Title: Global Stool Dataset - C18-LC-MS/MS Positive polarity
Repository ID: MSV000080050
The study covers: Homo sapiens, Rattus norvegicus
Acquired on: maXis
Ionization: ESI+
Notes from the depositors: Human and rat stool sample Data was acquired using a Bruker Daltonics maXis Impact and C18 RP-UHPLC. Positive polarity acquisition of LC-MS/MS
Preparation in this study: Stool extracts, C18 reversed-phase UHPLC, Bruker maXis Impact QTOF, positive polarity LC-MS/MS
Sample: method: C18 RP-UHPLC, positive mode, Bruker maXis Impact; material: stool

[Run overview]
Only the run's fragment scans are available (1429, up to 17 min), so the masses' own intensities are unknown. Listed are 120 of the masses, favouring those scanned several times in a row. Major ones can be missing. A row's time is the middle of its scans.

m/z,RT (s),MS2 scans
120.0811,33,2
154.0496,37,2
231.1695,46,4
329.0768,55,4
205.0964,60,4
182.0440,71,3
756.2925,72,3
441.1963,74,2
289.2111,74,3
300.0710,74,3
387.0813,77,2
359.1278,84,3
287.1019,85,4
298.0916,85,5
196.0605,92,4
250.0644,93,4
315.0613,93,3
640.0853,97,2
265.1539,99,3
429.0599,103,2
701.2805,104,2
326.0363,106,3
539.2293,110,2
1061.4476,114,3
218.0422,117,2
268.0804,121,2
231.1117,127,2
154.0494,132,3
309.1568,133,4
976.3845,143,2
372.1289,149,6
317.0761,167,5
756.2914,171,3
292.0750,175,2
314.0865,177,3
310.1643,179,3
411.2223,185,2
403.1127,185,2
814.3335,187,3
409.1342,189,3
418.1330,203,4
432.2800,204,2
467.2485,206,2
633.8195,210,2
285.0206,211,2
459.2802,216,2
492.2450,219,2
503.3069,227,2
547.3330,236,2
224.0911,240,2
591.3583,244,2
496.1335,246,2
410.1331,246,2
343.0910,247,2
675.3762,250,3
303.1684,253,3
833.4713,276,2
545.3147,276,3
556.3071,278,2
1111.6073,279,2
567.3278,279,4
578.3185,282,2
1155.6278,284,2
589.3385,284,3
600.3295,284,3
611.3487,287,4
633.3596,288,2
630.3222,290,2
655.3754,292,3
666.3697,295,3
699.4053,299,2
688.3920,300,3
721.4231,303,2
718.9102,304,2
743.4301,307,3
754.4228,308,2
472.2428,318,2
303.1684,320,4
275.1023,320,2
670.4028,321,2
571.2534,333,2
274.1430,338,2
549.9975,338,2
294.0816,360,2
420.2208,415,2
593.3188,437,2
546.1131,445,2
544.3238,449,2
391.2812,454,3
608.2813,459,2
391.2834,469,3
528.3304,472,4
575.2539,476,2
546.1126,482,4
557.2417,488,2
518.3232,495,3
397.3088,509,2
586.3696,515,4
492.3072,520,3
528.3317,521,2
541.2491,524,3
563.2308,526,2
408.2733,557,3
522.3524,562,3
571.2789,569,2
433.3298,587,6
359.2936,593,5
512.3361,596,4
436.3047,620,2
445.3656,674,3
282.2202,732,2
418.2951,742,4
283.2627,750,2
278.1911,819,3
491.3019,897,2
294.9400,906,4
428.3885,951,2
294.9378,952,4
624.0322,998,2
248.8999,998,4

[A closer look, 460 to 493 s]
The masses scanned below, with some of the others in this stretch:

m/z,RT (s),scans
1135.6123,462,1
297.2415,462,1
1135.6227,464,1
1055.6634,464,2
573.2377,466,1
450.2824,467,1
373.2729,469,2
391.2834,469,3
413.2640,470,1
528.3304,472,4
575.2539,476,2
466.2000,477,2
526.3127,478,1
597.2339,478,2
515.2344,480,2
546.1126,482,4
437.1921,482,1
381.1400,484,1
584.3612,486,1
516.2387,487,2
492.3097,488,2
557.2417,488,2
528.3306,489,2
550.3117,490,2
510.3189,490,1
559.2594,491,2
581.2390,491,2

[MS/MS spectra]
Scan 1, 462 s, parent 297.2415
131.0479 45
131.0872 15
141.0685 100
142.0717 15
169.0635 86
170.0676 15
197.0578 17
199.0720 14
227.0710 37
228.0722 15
Tentative composition C18H33O3+. A better scan would help confirm this. Much of the strong signal is not assigned to this ion.

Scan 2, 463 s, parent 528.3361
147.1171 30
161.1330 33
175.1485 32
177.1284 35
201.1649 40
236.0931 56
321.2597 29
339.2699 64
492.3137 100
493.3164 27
Ion formula C31H46NO6+; adduct and structure open. Confidence 0.98.
Fragment ions: 339.2699 C24H35O+ | 321.2597 C17H37O5+ | 175.1485 C13H19+ | 161.1330 C12H17+ | 147.1171 C11H15+

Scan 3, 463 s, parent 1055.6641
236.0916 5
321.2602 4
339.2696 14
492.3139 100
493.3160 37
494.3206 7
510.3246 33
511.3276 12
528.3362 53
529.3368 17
Ion formula C62H91N2O12+; adduct and structure open. Confidence 0.92.
Fragment ions: 510.3246 C24H48NO10+ | 492.3139 C24H46NO9+ | 339.2696 C24H35O+ | 321.2602 C17H37O5+ | 236.0916 C12H14NO4+

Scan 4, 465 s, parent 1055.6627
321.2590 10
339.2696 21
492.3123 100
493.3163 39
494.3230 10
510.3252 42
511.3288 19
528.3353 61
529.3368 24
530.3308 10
Tentative composition C62H91N2O12+. Confidence 0.72.
Fragment ions: 510.3252 C24H48NO10+ | 494.3230 C31H44NO4+ | 339.2696 C24H35O+

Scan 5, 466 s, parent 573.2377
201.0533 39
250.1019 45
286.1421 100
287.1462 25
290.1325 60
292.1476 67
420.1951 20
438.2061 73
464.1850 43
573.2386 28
Likely formula C33H33FN2O6 ([M+H]+, ion C33H34FN2O6+). Confidence 0.94.
Candidates for C33H33FN2O6 [M+H]+, with the chance of each: CC(C)c1c(C(=O)Nc2ccc(O)cc2)c(-c2ccccc2)c(-c2ccc(F)cc2)n1CCC(O)CC(=O)CC(=O)O (in silico) 0.07 | CC(C)c1c(C(=O)Nc2ccccc2O)c(-c2ccccc2)c(-c2ccc(F)cc2)n1CCC(=O)CC(O)CC(=O)O (in silico) 0.03 | none of these 0.90
Fragment ions: 573.2386 precursor | 292.1476 C20H19FN+ | 290.1325 C20H17FN+ | 250.1019 C17H13FN+

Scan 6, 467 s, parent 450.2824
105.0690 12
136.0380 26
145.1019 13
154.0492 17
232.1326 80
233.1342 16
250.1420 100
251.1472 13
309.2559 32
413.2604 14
Tentative composition C25H40NO6+. Confidence 0.51.
Fragment ions: 309.2559 C23H33+ | 250.1420 C14H20NO3+ | 232.1326 C14H18NO2+ | 154.0492 C7H8NO3+ | 145.1019 C11H13+ | 136.0380 C7H6NO2+ | 105.0690 C8H9+

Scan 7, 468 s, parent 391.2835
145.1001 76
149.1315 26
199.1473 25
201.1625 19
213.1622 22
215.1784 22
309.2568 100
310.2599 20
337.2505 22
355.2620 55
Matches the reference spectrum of 12-Ketolithocholic acid. Formula C24H38O4, ion [M+H]+, structure CC(CCC(=O)O)C1CCC2C3CCC4CC(O)CCC4(C)C3CC(=O)C12C.
Fragment ions: 355.2620 C24H35O2+ loss of 2 H2O | 337.2505 C24H33O+ loss of 3 H2O | 309.2568 C23H33+ | 215.1784 C16H23+ | 213.1622 C16H21+ | 201.1625 C15H21+ | 199.1473 C15H19+ | 149.1315 C11H17+ | 145.1001 C11H13+

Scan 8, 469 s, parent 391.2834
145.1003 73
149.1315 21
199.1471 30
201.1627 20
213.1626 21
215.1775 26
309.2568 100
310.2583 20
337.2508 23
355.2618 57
Putatively 12-Ketolithocholic acid (C24H38O4, [M+H]+): CC(CCC(=O)O)C1CCC2C3CCC4CC(O)CCC4(C)C3CC(=O)C12C.
Fragment ions: 355.2618 C24H35O2+ loss of 2 H2O | 337.2508 C24H33O+ loss of 3 H2O | 309.2568 C23H33+ | 215.1775 C16H23+ | 213.1626 C16H21+ | 201.1627 C15H21+ | 199.1471 C15H19+ | 149.1315 C11H17+ | 145.1003 C11H13+

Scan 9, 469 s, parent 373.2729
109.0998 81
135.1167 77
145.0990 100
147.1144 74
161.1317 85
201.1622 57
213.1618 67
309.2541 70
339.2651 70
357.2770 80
Elutes with scan 7, and the two masses fit one molecule, C24H38O4, as [M+H]+ there and [M+H-H2O]+ here. So this ion is probably C24H37O3+.
Candidates for C24H38O4 [M+H-H2O]+, with the chance of each: 12-Ketolithocholic acid, CC(CCC(=O)O)C1CCC2C3CCC4CC(O)CCC4(C)C3CC(=O)C12C 0.17 | 7beta-Hydroxy-12-oxo-5beta-cholan-24-oic Acid, CC(CCC(=O)O)C1CCC2C3C(O)CC4CCCCC4(C)C3CC(=O)C12C 0.06 | 3beta-Hydroxy-11-oxo-5beta-cholan-24-oic Acid, CC(CCC(=O)O)C1CCC2C3CCC4CC(O)CCC4(C)C3C(=O)CC12C 0.04 | none of these 0.73
Fragment ions: 309.2541 C23H33+ loss of CH2O2 + H2O | 213.1618 C16H21+ | 201.1622 C15H21+ | 161.1317 C12H17+ | 147.1144 C11H15+ | 145.0990 C11H13+ | 135.1167 C10H15+ | 109.0998 C8H13+

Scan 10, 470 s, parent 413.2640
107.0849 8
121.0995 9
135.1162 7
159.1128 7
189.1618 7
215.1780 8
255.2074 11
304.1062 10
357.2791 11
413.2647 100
Elutes with scan 7, and the two masses fit one molecule, C24H38O4, as [M+H]+ there and [M+Na]+ here. The ion is then C24H38NaO4+.
Candidates for C24H38O4 [M+Na]+, with the chance of each: Apocholic acid, CC(CCC(=O)O)C1CCC2=C3CCC4CC(O)CCC4(C)C3CC(O)C21C 0.27 | none of these 0.73
Fragment ions: 413.2647 precursor | 135.1162 C10H15+ | 107.0849 C8H11+

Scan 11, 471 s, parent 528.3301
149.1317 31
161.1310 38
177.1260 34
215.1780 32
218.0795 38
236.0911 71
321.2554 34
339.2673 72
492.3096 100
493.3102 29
[M+H]+ of C31H45NO6; a weak lead is CC(CCC(=O)Nc1ccc(O)c(C(=O)O)c1)C1CCC2C3C(O)CC4CC(O)CCC4(C)C3CCC12C or something close to it. Confidence 0.51.
Candidates for C31H45NO6 [M+H]+, with the chance of each: CC(CCC(=O)Nc1ccc(O)c(C(=O)O)c1)C1CCC2C3C(O)CC4CC(O)CCC4(C)C3CCC12C 0.27 | none of these 0.73
Fragment ions: 492.3096 C31H42NO4+ loss of 2 H2O | 339.2673 C24H35O+ | 321.2554 C24H33+ | 236.0911 C12H14NO4+ | 218.0795 C12H12NO3+ | 215.1780 C16H23+ | 177.1260 C12H17O+ | 161.1310 C12H17+ | 149.1317 C11H17+

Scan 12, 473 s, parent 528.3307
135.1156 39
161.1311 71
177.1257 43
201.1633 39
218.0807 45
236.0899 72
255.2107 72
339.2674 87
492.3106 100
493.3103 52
Likely formula C31H45NO6 ([M+H]+, ion C31H46NO6+). Confidence 0.94. Class: Steroids and steroid derivatives.
Candidates for C31H45NO6 [M+H]+, with the chance of each: CC(CCC(=O)Nc1ccc(O)c(C(=O)O)c1)C1CCC2C3CCC4CC(O)CCC4(C)C3CC(O)C12C (in silico) 0.18 | CC(CCC(=O)Nc1ccc(O)c(C(=O)O)c1)C1CCC2C3C(O)CC4CC(O)CCC4(C)C3CCC12C 0.06 | none of these 0.76
Fragment ions: 492.3106 C31H42NO4+ loss of 2 H2O | 339.2674 C24H35O+ | 255.2107 C19H27+ | 236.0899 C12H14NO4+ | 218.0807 C12H12NO3+ | 201.1633 C15H21+ | 177.1257 C12H17O+ | 161.1311 C12H17+ | 135.1156 C10H15+

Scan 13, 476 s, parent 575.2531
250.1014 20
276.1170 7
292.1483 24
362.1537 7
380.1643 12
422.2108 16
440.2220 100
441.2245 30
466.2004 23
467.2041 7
Level 3: C33H35FN2O6 | [M+H]+ | para-Hydroxyatorvastatin or isomer | CC(C)c1c(C(=O)Nc2ccc(O)cc2)c(-c2ccccc2)c(-c2ccc(F)cc2)n1CCC(O)CC(O)CC(=O)O Ambiguous: ortho-Hydroxyatorvastatin (CC(C)c1c(C(=O)Nc2ccccc2O)c(-c2ccccc2)c(-c2ccc(F)cc2)n1CCC(O)CC(O)CC(=O)O) fits too.
Fragment ions: 292.1483 C20H19FN+ | 276.1170 C19H15FN+ | 250.1014 C17H13FN+

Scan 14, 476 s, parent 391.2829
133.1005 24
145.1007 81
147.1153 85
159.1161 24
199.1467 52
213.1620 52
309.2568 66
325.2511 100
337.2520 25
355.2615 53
[M+H]+ of C24H38O4; best candidate, uncertain: 12-Ketolithocholic acid, CC(CCC(=O)O)C1CCC2C3CCC4CC(O)CCC4(C)C3CC(=O)C12C. Confidence 0.51.
Candidates for C24H38O4 [M+H]+, with the chance of each: 12-Ketolithocholic acid, CC(CCC(=O)O)C1CCC2C3CCC4CC(O)CCC4(C)C3CC(=O)C12C 0.51 | 7beta-Hydroxy-12-oxo-5beta-cholan-24-oic Acid, CC(CCC(=O)O)C1CCC2C3C(O)CC4CCCCC4(C)C3CC(=O)C12C 0.04 | none of these 0.45
Fragment ions: 355.2615 C24H35O2+ loss of 2 H2O | 337.2520 C24H33O+ loss of 3 H2O | 325.2511 C23H33O+ | 309.2568 C23H33+ | 213.1620 C16H21+ | 199.1467 C15H19+ | 159.1161 C12H15+ | 147.1153 C11H15+ | 145.1007 C11H13+ | 133.1005 C10H13+

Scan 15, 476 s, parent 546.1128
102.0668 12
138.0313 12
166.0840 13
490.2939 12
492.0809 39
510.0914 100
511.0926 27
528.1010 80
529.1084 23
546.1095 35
Tentative composition C27H20N3O10+. Confidence 0.53.
Candidates for C27H19N3O10 [M+H]+, with the chance of each: O=C(O)c1cc(N=C2C=C(Nc3ccc(O)c(C(=O)O)c3)C(=Nc3ccc(O)c(C(=O)O)c3)C=C2O)ccc1O 0.15 | none of these 0.85
Fragment ions: 546.1095 precursor | 528.1010 C27H18N3O9+ loss of H2O | 510.0914 C27H16N3O8+ loss of 2 H2O | 492.0809 C27H14N3O7+ loss of 3 H2O

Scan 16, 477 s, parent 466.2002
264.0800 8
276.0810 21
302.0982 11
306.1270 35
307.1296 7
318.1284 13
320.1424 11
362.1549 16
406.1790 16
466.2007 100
Likely formula C27H28FNO5 ([M+H]+, ion C27H29FNO5+). Confidence 0.91.
Candidates, with the chance of each: CC(C)c1c(C(=O)O)c(-c2ccccc2)c(-c2ccc(F)cc2)n1CCC1CC(O)CC(=O)O1 as [M+H]+ 0.08 | CC(C)n1c(CCC2CC(O)CC(=O)O2)c(-c2ccc(F)cc2)c(-c2ccccc2)c1C(=O)O as [M+H]+ 0.07 | CC(C)c1c2c(c(-c3ccc(F)cc3)n1CCC(O)CC(O)CC(=O)O)-c1ccccc1C2=O as [M+H]+ (in silico) 0.07 | CC(C)c1c(C(=O)O)c(-c2ccccc2)c(-c2ccc(F)cc2)n1CCC(O)CC(O)CC(=O)O as [M+H-H2O]+ 0.04 | none of these 0.74
Fragment ions: 466.2007 precursor | 406.1790 C25H25FNO3+ loss of C2H4O2 | 320.1424 C21H19FNO+ | 306.1270 C20H17FNO+ | 276.0810 C18H11FNO+ | 264.0800 C17H11FNO+

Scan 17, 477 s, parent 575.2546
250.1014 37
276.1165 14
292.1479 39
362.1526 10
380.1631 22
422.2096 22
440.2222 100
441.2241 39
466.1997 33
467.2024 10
[M+H]+ of C33H35FN2O6; best candidate, uncertain: ortho-Hydroxyatorvastatin, CC(C)c1c(C(=O)Nc2ccccc2O)c(-c2ccccc2)c(-c2ccc(F)cc2)n1CCC(O)CC(O)CC(=O)O. Confidence 0.57.
Candidates for C33H35FN2O6 [M+H]+, with the chance of each: ortho-Hydroxyatorvastatin, CC(C)c1c(C(=O)Nc2ccccc2O)c(-c2ccccc2)c(-c2ccc(F)cc2)n1CCC(O)CC(O)CC(=O)O 0.57 | para-Hydroxyatorvastatin, CC(C)c1c(C(=O)Nc2ccc(O)cc2)c(-c2ccccc2)c(-c2ccc(F)cc2)n1CCC(O)CC(O)CC(=O)O 0.33 | CC(C)c1c(C(=O)Nc2cccc(O)c2)c(-c2ccccc2)c(-c2ccc(F)cc2)n1CCC(O)CC(O)CC(=O)O 0.06 | none of these 0.04
Fragment ions: 292.1479 C20H19FN+ | 276.1165 C19H15FN+ | 250.1014 C17H13FN+

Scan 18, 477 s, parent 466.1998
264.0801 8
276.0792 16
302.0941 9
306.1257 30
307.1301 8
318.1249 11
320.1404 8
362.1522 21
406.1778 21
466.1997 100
Likely formula C27H28FNO5 ([M+H]+, ion C27H29FNO5+). Confidence 0.92.
Candidates, with the chance of each: CC(C)c1c(C(=O)O)c(-c2ccccc2)c(-c2ccc(F)cc2)n1CCC1CC(O)CC(=O)O1 as [M+H]+ 0.08 | CC(C)n1c(CCC2CC(O)CC(=O)O2)c(-c2ccc(F)cc2)c(-c2ccccc2)c1C(=O)O as [M+H]+ 0.07 | CC(C)c1c2c(c(-c3ccc(F)cc3)n1CCC(O)CC(O)CC(=O)O)-c1ccccc1C2=O as [M+H]+ (in silico) 0.07 | CC(C)c1c(C(=O)O)c(-c2ccccc2)c(-c2ccc(F)cc2)n1CCC(O)CC(O)CC(=O)O as [M+H-H2O]+ 0.04 | none of these 0.74
Fragment ions: 466.1997 precursor | 406.1778 C25H25FNO3+ loss of C2H4O2 | 306.1257 C20H17FNO+ | 302.0941 C20H13FNO+ | 276.0792 C18H11FNO+ | 264.0801 C17H11FNO+

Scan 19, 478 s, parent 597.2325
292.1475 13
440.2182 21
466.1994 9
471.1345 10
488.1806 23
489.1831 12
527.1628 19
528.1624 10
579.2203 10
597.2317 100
Comes out with scan 13, and the two masses fit one molecule, C33H35FN2O6, as [M+H]+ there and [M+Na]+ here. Going by this scan only: Likely ortho-Hydroxyatorvastatin, CC(C)c1c(C(=O)Nc2ccccc2O)c(-c2ccccc2)c(-c2ccc(F)cc2)n1CCC(O)CC(O)CC(=O)O or a close isomer (C33H35FN2O6, [M+Na]+). Confidence 0.79.
Candidates for C33H35FN2O6 [M+Na]+, with the chance of each: ortho-Hydroxyatorvastatin, CC(C)c1c(C(=O)Nc2ccccc2O)c(-c2ccccc2)c(-c2ccc(F)cc2)n1CCC(O)CC(O)CC(=O)O 0.44 | para-Hydroxyatorvastatin, CC(C)c1c(C(=O)Nc2ccc(O)cc2)c(-c2ccccc2)c(-c2ccc(F)cc2)n1CCC(O)CC(O)CC(=O)O 0.21 | CC(C)c1c(C(=O)Nc2cccc(O)c2)c(-c2ccccc2)c(-c2ccc(F)cc2)n1CCC(O)CC(O)CC(=O)O 0.04 | none of these 0.31
Fragment ions: 597.2317 precursor | 579.2203 C33H33FN2NaO5+ loss of H2O

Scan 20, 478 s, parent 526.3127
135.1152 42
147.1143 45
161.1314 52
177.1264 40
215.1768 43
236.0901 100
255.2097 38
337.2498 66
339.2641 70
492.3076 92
Tentative formulas, best first: C24H49NO9P+, score 0.58; C31H44NO6+, score 0.31. If right, neutral C24H48NO9P, [M+H]+. Under C24H49NO9P+: peaks explained: 339.2641 C17H40O4P+, 337.2498 C17H38O4P+, 255.2097 C19H27+, 236.0901 C12H14NO4+, 215.1768 C16H23+, 177.1264 C12H17O+, 161.1314 C12H17+, 147.1143 C11H15+, 135.1152 C10H15+.

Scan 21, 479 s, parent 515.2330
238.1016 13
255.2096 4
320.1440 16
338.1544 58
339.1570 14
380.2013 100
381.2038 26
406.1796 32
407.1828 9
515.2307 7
Likely formula C31H31FN2O4 ([M+H]+, ion C31H32FN2O4+). Confidence 0.85.
Candidates for C31H31FN2O4 [M+H]+, with the chance of each: CC(C)c1c(C(=O)Nc2ccc(O)cc2)c(-c2ccccc2)c(-c2ccc(F)cc2)n1CCCCC(=O)O (in silico) 0.16 | none of these 0.84
Fragment ions: 515.2307 precursor | 238.1016 C16H13FN+

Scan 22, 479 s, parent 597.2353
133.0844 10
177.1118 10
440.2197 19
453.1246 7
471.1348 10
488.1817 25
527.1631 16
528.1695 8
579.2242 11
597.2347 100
Comes out with scan 13, and the two masses fit one molecule, C33H35FN2O6, as [M+H]+ there and [M+Na]+ here. From this scan alone: Likely ortho-Hydroxyatorvastatin, CC(C)c1c(C(=O)Nc2ccccc2O)c(-c2ccccc2)c(-c2ccc(F)cc2)n1CCC(O)CC(O)CC(=O)O or a close isomer (C33H35FN2O6, [M+Na]+). Confidence 0.79.
Candidates for C33H35FN2O6 [M+Na]+, with the chance of each: ortho-Hydroxyatorvastatin, CC(C)c1c(C(=O)Nc2ccccc2O)c(-c2ccccc2)c(-c2ccc(F)cc2)n1CCC(O)CC(O)CC(=O)O 0.44 | para-Hydroxyatorvastatin, CC(C)c1c(C(=O)Nc2ccc(O)cc2)c(-c2ccccc2)c(-c2ccc(F)cc2)n1CCC(O)CC(O)CC(=O)O 0.21 | CC(C)c1c(C(=O)Nc2cccc(O)c2)c(-c2ccccc2)c(-c2ccc(F)cc2)n1CCC(O)CC(O)CC(=O)O 0.04 | none of these 0.31
Fragment ions: 597.2347 precursor | 579.2242 C33H33FN2NaO5+ loss of H2O

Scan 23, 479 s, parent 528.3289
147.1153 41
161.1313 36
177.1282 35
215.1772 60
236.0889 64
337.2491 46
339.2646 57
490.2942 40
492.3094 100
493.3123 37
[M+H]+ of C31H45NO6; a weak lead is CC(CCC(=O)Nc1ccc(O)c(C(=O)O)c1)C1CCC2C3C(O)CC4CC(O)CCC4(C)C3CCC12C or something close to it. Confidence 0.51.
Candidates for C31H45NO6 [M+H]+, with the chance of each: CC(CCC(=O)Nc1ccc(O)c(C(=O)O)c1)C1CCC2C3C(O)CC4CC(O)CCC4(C)C3CCC12C 0.26 | none of these 0.74
Fragment ions: 492.3094 C31H42NO4+ loss of 2 H2O | 339.2646 C24H35O+ | 337.2491 C24H33O+ | 236.0889 C12H14NO4+ | 215.1772 C16H23+ | 177.1282 C12H17O+ | 161.1313 C12H17+ | 147.1153 C11H15+

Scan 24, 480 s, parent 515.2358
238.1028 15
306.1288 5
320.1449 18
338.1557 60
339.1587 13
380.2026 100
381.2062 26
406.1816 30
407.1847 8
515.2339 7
Likely formula C31H31FN2O4 ([M+H]+, ion C31H32FN2O4+). Confidence 0.85.
Candidates for C31H31FN2O4 [M+H]+, with the chance of each: CC(C)c1c(C(=O)Nc2ccc(O)cc2)c(-c2ccccc2)c(-c2ccc(F)cc2)n1CCCCC(=O)O (in silico) 0.16 | none of these 0.84
Fragment ions: 515.2339 precursor | 238.1028 C16H13FN+

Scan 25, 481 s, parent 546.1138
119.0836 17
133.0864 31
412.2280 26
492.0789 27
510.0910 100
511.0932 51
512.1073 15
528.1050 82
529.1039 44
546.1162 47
Tentative composition C27H20N3O10+. Confidence 0.55.
Candidates for C27H19N3O10 [M+H]+, with the chance of each: O=C(O)c1cc(N=C2C=C(Nc3ccc(O)c(C(=O)O)c3)C(=Nc3ccc(O)c(C(=O)O)c3)C=C2O)ccc1O 0.20 | none of these 0.80
Fragment ions: 546.1162 precursor | 528.1050 C27H18N3O9+ loss of H2O | 510.0910 C27H16N3O8+ loss of 2 H2O | 492.0789 C27H14N3O7+ loss of 3 H2O | 119.0836 C9H11+

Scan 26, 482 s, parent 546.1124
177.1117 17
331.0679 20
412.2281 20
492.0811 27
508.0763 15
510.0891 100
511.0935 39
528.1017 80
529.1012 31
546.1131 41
Tentative composition C27H20N3O10+. Confidence 0.78.
Candidates for C27H19N3O10 [M+H]+, with the chance of each: O=C(O)c1cc(N=C2C=C(Nc3ccc(O)c(C(=O)O)c3)C(=Nc3ccc(O)c(C(=O)O)c3)C=C2O)ccc1O 0.20 | none of these 0.80
Fragment ions: 546.1131 precursor | 528.1017 C27H18N3O9+ loss of H2O | 510.0891 C27H16N3O8+ loss of 2 H2O | 492.0811 C27H14N3O7+ loss of 3 H2O | 331.0679 C19H11N2O4+

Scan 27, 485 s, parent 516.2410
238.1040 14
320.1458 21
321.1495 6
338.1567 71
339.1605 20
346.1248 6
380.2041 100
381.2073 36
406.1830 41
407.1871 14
Tentative composition C31H32FN2O4+. What was isolated is the M+1 isotope of that ion. Confidence 0.52.

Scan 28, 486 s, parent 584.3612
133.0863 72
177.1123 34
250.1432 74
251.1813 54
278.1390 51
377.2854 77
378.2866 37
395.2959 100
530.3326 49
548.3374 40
Neutral losses: 2 H2O to 548.3374, 3 H2O to 530.3326. Tentative formulas, best first: C31H54NO7S+, score 0.30.

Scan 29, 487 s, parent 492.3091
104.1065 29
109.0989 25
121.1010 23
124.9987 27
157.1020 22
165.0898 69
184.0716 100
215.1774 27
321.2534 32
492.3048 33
Lipid: LPC 16:2 (C24H46NO7P, [M+H]+).
Fragment ions: 492.3048 precursor | 321.2534 C17H38O3P+ | 215.1774 C16H23+ | 184.0716 C5H15NO4P+ | 165.0898 C10H13O2+ | 157.1020 C12H13+ | 124.9987 C2H6O4P+ | 121.1010 C9H13+ | 109.0989 C8H13+ | 104.1065 C5H14NO+

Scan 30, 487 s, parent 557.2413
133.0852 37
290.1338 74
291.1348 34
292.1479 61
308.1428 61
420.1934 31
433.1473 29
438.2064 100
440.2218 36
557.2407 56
Likely formula C33H33FN2O5 ([M+H]+, ion C33H34FN2O5+). Confidence 0.86.
Fragment ions: 557.2407 precursor | 292.1479 C20H19FN+ | 290.1338 C20H17FN+

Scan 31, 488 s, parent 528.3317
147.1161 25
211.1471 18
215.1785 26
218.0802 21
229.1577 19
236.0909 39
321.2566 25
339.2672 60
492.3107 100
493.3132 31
Likely formula C31H45NO6 ([M+H]+, ion C31H46NO6+). Confidence 0.98.
Candidates for C31H45NO6 [M+H]+, with the chance of each: CC(CCC(=O)Nc1ccc(O)c(C(=O)O)c1)C1CCC2C3CCC4CC(O)CCC4(C)C3CC(O)C12C (in silico) 0.18 | CC(CCC(=O)Nc1ccc(O)c(C(=O)O)c1)C1CCC2C3C(O)CC4CC(O)CCC4(C)C3CCC12C 0.06 | none of these 0.76
Fragment ions: 492.3107 C31H42NO4+ loss of 2 H2O | 339.2672 C24H35O+ | 321.2566 C24H33+ | 236.0909 C12H14NO4+ | 229.1577 C16H21O+ | 218.0802 C12H12NO3+ | 215.1785 C16H23+ | 211.1471 C16H19+ | 147.1161 C11H15+

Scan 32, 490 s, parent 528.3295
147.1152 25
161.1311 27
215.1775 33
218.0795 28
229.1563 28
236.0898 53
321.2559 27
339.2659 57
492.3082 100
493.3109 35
Likely formula C31H45NO6 ([M+H]+, ion C31H46NO6+). Confidence 0.97.
Candidates for C31H45NO6 [M+H]+, with the chance of each: CC(CCC(=O)Nc1ccc(O)c(C(=O)O)c1)C1CCC2C3CCC4CC(O)CCC4(C)C3CC(O)C12C (in silico) 0.18 | CC(CCC(=O)Nc1ccc(O)c(C(=O)O)c1)C1CCC2C3C(O)CC4CC(O)CCC4(C)C3CCC12C 0.06 | none of these 0.76
Fragment ions: 492.3082 C31H42NO4+ loss of 2 H2O | 339.2659 C24H35O+ | 321.2559 C24H33+ | 236.0898 C12H14NO4+ | 229.1563 C16H21O+ | 218.0795 C12H12NO3+ | 215.1775 C16H23+ | 161.1311 C12H17+ | 147.1152 C11H15+

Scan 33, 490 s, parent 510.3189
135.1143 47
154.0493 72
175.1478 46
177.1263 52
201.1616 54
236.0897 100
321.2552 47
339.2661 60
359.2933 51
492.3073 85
Tentative composition C31H44NO5+. Confidence 0.70.
Candidates for C31H45NO6 [M+H-H2O]+, with the chance of each: CC(CCC(=O)Nc1ccc(O)c(C(=O)O)c1)C1CCC2C3CCC4CC(O)CCC4(C)C3CC(O)C12C (in silico) 0.20 | none of these 0.80
Fragment ions: 492.3073 C31H42NO4+ loss of H2O | 359.2933 C24H39O2+ | 339.2661 C24H35O+ | 321.2552 C24H33+ | 236.0897 C12H14NO4+ | 201.1616 C15H21+ | 177.1263 C12H17O+ | 175.1478 C13H19+ | 154.0493 C7H8NO3+

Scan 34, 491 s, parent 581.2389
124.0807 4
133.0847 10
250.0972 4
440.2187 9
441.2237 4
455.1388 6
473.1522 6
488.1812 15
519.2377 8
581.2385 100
Likely formula C33H35FN2O5 ([M+Na]+, ion C33H35FN2NaO5+). Confidence 0.93. Class: Pyrroles. Another ion of the same compound would help confirm this.
Fragment ions: 581.2385 precursor | 519.2377 C32H33FN2NaO2+ loss of CH2O3

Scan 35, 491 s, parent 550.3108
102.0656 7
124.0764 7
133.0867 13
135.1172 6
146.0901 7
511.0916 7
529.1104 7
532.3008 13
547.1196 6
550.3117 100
Elutes with scan 31, and the two masses fit one molecule, C31H45NO6, as [M+H]+ there and [M+Na]+ here. That would make the ion C31H45NNaO6+.

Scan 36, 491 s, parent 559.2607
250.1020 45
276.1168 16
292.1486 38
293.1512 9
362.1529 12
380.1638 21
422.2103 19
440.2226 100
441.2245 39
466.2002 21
Comes out with scan 34, and the two masses fit one molecule, C33H35FN2O5, as [M+Na]+ there and [M+H]+ here. So this ion is probably C33H36FN2O5+.
Fragment ions: 292.1486 C20H19FN+ | 276.1168 C19H15FN+ | 250.1020 C17H13FN+

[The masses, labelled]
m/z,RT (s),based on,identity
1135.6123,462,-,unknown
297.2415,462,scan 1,tentatively C18H33O3+ (the spectrum may be mixed)
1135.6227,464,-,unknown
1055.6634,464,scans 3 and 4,C62H91N2O12+
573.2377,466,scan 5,probably C33H33FN2O6 [M+H]+
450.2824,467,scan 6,tentatively C25H40NO6+
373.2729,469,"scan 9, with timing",probably [M+H-H2O]+ of the molecule that gives 391.2834 (putatively 12-Ketolithocholic acid)
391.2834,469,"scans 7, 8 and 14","putatively 12-Ketolithocholic acid, C24H38O4 [M+H]+"
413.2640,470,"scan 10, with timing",probably [M+Na]+ of the molecule that gives 391.2834 (putatively 12-Ketolithocholic acid)
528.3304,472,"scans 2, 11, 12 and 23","tentatively CC(CCC(=O)Nc1ccc(O)c(C(=O)O)c1)C1CCC2C3C(O)CC4CC(O)CCC4(C)C3CCC12C or an isomer, C31H45NO6 [M+H]+"
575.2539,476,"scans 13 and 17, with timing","tentatively para-Hydroxyatorvastatin or an isomer, C33H35FN2O6 [M+H]+, though it may just be [M+H]+ of the molecule that gives 597.2339 (likely ortho-Hydroxyatorvastatin or an isomer)"
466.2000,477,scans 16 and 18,probably C27H28FNO5 [M+H]+
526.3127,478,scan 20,unknown
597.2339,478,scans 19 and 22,"likely ortho-Hydroxyatorvastatin or an isomer, C33H35FN2O6 [M+Na]+"
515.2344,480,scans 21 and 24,probably C31H31FN2O4 [M+H]+
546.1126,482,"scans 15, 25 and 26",tentatively C27H20N3O10+
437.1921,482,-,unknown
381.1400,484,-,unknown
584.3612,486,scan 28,unknown
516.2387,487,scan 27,perhaps an isotope peak of C31H32FN2O4+
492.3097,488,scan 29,"LPC 16:2, C24H46NO7P [M+H]+"
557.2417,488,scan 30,probably C33H33FN2O5 [M+H]+
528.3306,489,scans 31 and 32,probably C31H45NO6 [M+H]+
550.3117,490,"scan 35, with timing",probably [M+Na]+ of the molecule that gives 528.3306 (C31H45NO6)
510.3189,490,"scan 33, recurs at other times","tentatively C31H44NO5+ (perhaps background, or a peak's tail)"
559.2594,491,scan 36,probably C33H35FN2O5 [M+H]+
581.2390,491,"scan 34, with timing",probably [M+Na]+ of the molecule that gives 559.2594 (C33H35FN2O5)

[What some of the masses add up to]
- At 469 s, 3 masses probably come from one molecule, putatively 12-Ketolithocholic acid (C24H38O4): 391.2834 [M+H]+, 413.2640 [M+Na]+ and 373.2729 [M+H-H2O]+.
- At 489 s, 2 masses probably come from one molecule, C31H45NO6: 528.3306 [M+H]+ and 550.3117 [M+Na]+.
- At 491 s, 2 masses probably come from one molecule, C33H35FN2O5: 559.2594 [M+H]+ and 581.2390 [M+Na]+.